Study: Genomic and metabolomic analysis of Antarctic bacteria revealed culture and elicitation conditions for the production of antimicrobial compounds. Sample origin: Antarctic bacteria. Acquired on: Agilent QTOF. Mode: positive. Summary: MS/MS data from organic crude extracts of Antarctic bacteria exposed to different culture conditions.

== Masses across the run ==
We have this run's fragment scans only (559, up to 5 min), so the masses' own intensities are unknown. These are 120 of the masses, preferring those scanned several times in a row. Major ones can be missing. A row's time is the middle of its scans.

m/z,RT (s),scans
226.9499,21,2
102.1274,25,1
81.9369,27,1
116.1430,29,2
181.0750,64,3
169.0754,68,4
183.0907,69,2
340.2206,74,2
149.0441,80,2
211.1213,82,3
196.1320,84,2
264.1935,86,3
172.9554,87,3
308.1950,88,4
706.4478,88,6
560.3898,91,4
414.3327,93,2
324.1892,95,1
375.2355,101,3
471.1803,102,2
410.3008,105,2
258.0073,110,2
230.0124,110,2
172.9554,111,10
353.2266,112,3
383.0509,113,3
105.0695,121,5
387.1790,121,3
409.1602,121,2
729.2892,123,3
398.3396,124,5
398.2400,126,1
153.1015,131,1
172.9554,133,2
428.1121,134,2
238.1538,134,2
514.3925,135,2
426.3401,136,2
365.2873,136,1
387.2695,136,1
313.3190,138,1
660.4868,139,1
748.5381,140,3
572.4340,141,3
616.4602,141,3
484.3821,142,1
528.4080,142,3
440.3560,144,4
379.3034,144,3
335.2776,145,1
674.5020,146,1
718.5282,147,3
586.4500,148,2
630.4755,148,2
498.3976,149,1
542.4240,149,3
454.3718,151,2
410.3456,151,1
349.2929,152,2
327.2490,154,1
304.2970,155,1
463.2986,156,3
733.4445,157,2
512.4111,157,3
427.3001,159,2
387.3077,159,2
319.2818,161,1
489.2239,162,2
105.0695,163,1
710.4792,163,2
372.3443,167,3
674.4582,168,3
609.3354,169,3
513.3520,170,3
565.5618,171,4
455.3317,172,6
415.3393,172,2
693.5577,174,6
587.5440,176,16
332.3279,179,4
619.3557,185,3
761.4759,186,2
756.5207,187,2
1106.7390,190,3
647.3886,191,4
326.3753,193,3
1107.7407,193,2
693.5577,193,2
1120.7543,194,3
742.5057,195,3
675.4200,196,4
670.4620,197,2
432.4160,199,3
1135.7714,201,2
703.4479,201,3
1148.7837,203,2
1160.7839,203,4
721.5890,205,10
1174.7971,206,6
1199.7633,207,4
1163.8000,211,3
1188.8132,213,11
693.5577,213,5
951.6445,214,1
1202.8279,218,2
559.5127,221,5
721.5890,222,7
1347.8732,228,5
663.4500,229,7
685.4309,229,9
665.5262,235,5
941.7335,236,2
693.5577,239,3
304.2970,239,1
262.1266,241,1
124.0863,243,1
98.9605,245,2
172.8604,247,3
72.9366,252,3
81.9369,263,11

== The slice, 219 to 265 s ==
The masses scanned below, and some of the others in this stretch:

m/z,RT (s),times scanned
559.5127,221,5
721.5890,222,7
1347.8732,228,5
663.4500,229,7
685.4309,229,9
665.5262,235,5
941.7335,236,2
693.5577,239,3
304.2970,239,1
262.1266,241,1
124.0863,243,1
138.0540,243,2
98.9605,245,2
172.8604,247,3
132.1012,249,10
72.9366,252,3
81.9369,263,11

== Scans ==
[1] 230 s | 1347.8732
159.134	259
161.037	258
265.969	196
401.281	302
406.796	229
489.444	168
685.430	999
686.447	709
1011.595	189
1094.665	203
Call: The ion is C84H126NaO8P2+. Another ion of the same compound would help confirm this. Some main peaks are unassigned, so the spectrum may be mixed.

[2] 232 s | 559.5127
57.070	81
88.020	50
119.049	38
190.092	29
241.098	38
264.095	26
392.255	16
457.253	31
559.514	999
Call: The ion is C34H68N2NaO2+. Another ion of the same compound would help confirm this.

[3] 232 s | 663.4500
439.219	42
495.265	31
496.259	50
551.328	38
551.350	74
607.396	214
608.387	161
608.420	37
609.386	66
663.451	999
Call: The ion is C42H64O4P+. A better scan would help confirm this.

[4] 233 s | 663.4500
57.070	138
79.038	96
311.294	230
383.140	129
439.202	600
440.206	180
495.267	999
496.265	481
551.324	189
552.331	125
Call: Likely formula C42H63O4P ([M+H]+, ion C42H64O4P+). A better scan would help confirm this. (p = 0.72).
Ranked candidates for C42H63O4P [M+H]+: Tris(2,4-di-tert-butylphenyl)phosphate, CC(C)(C)c1ccc(OP(=O)(Oc2ccc(C(C)(C)C)cc2C(C)(C)C)Oc2ccc(C(C)(C)C)cc2C(C)(C)C)c(C(C)(C)C)c1: 0.14; tris(2,6-ditert-butylphenyl) phosphate, CC(C)(C)c1cccc(C(C)(C)C)c1OP(=O)(Oc1c(C(C)(C)C)cccc1C(C)(C)C)Oc1c(C(C)(C)C)cccc1C(C)(C)C: 0.04; CC(C)(C)c1cc(OP(=O)(Oc2ccc(C(C)(C)C)cc2C(C)(C)C)Oc2ccc(C(C)(C)C)cc2C(C)(C)C)cc(C(C)(C)C)c1: 0.03; not listed: 0.79
Assigned peaks: 551.324 = C34H48O4P+ loss of C8H16; 495.267 = C30H40O4P+ loss of C12H24; 439.202 = C26H32O4P+; 383.140 = C22H24O4P+; 57.070 = C4H9+

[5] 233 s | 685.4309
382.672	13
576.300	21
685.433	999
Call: Elutes with scan 4, and the two masses fit one molecule, C42H63O4P, as [M+H]+ there and [M+Na]+ here. That would make the ion C42H63NaO4P+.

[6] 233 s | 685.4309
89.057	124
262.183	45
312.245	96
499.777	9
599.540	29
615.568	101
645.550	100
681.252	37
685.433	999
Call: Comes out with scan 4, and together they fit one molecule, C42H63O4P, as [M+H]+ there and [M+Na]+ here. Without that clue: Reads as siloxane background ion. A better scan would help confirm this. (p = 0.93)

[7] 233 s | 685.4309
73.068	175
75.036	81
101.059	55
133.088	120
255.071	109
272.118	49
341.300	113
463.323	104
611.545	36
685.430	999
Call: Comes out with scan 4, and the two masses fit one molecule, C42H63O4P, as [M+H]+ there and [M+Na]+ here. So this ion is probably C42H63NaO4P+.

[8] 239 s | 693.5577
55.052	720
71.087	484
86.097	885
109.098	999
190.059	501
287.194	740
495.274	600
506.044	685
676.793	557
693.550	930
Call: By mass alone: 86.097 C5H12N+, 71.087 C5H11+. No formula scored well. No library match.

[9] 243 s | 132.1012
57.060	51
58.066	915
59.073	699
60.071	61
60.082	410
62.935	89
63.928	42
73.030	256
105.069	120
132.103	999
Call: The ion is C6H14NO2+. A better scan would help confirm this. (p = 0.98).
Ranked candidates: (2-hydroxy-3-oxopropyl)-trimethylazanium, C[N+](C)(C)CC(O)C=O as [M]+: 0.17; acetyloxymethyl(trimethyl)azanium, CC(=O)OC[N+](C)(C)C as [M]+: 0.07; 2-formyloxyethyl(trimethyl)azanium, C[N+](C)(C)CCOC=O as [M]+: 0.04; Beta-alanine betaine, C[N+](C)(C)CCC(=O)[O-] as [M]+: 0.03; not listed: 0.69
Assigned peaks: 132.103 = C6H14NO2+ (precursor); 60.082 = C3H10N+ loss of C3H4O2; 58.066 = C3H8N+ loss of C3H6O2

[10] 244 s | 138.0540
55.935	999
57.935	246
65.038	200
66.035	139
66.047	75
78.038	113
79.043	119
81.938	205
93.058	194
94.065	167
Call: The ion is C7H8NO2+. A better scan would help confirm this. Some main peaks are unassigned, so the spectrum may be mixed.

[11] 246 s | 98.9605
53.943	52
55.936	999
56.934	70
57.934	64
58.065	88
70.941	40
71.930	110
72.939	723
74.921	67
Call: Reads as inorganic or metal-containing ion. (p = 0.80)

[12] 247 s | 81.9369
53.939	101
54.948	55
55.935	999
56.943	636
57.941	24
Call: Reads as inorganic or metal-containing ion. (p = 0.80)

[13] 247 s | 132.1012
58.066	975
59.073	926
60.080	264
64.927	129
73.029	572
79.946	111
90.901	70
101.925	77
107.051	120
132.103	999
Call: Likely formula C6H13NO2 ([M+H]+, ion C6H14NO2+). A better scan would help confirm this. (p = 0.85).
Assigned peaks: 132.103 = C6H14NO2+ (precursor); 73.029 = C3H5O2+ loss of C3H9N; 60.080 = C3H10N+ loss of C3H4O2; 58.066 = C3H8N+ loss of C3H6O2

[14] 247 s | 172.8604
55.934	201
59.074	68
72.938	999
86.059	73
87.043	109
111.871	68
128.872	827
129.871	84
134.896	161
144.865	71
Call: Reads as inorganic or metal-containing ion. (p = 0.80)

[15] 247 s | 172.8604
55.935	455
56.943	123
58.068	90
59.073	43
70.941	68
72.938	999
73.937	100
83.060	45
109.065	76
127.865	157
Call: Reads as inorganic or metal-containing ion. (p = 0.80)

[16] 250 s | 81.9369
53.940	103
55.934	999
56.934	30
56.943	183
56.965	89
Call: Reads as inorganic or metal-containing ion. (p = 0.80)

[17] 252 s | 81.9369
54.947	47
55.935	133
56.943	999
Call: Reads as inorganic or metal-containing ion. (p = 0.80)

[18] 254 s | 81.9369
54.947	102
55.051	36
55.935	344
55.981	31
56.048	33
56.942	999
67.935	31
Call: Reads as inorganic or metal-containing ion. (p = 0.80)

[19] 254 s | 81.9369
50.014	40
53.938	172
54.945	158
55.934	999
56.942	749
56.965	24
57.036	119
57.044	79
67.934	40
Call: Reads as inorganic or metal-containing ion. (p = 0.80)

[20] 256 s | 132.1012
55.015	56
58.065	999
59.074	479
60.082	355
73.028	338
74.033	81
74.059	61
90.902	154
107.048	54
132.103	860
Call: Losses from the precursor: C3H9N to 73.028. Formula candidates: C6H14NO2+, score 0.52. If C6H14NO2+: peaks explained: 74.059 C3H8NO+, 73.028 C3H5O2+, 60.082 C3H10N+, 58.065 C3H8N+. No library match.

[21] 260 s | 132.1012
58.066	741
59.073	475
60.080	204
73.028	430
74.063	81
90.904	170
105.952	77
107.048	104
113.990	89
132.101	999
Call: Likely formula C6H13NO2 ([M+H]+, ion C6H14NO2+). A better scan would help confirm this. (p = 0.85).
Assigned peaks: 132.101 = C6H14NO2+ (precursor); 73.028 = C3H5O2+ loss of C3H9N; 60.080 = C3H10N+ loss of C3H4O2; 58.066 = C3H8N+ loss of C3H6O2

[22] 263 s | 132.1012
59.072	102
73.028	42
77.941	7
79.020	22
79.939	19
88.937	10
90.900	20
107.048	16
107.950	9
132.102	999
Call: The ion is C6H14NO2+. (p = 0.91).
Ranked candidates for C6H14NO2 [M]+: (2-hydroxy-3-oxopropyl)-trimethylazanium, C[N+](C)(C)CC(O)C=O: 0.20; acetyloxymethyl(trimethyl)azanium, CC(=O)OC[N+](C)(C)C: 0.05; (3-hydroxyoxiran-2-yl)methyl-trimethylazanium, C[N+](C)(C)CC1OC1O: 0.03; not listed: 0.72
Assigned peaks: 132.102 = C6H14NO2+ (precursor); 73.028 = C3H5O2+ loss of C3H9N

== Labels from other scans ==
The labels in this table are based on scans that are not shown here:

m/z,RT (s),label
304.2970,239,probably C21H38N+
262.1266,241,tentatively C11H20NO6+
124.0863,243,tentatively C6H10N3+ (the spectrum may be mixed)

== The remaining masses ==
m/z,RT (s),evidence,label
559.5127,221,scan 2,probably C34H68N2NaO2+
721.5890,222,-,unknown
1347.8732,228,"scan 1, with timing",probably [2M+Na]+ of the molecule that gives 663.4500 (C42H63O4P)
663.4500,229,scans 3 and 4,probably C42H63O4P [M+H]+
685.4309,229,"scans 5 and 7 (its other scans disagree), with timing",probably [M+Na]+ of the molecule that gives 663.4500 (C42H63O4P)
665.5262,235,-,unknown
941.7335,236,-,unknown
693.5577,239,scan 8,unknown
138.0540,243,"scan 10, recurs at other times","probably C7H8NO2+ (the spectrum may be mixed) (perhaps background, or a peak's tail)"
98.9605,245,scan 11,probably an inorganic or metal-containing ion
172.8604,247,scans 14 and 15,probably an inorganic or metal-containing ion
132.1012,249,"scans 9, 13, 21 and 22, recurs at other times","probably C6H13NO2 [M+H]+ (perhaps background, or a peak's tail)"
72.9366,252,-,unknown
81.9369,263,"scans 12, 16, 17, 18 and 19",probably an inorganic or metal-containing ion

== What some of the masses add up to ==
- At 229 s, 3 masses probably come from one molecule, C42H63O4P: 663.4500 [M+H]+, 685.4309 [M+Na]+ and 1347.8732 [2M+Na]+.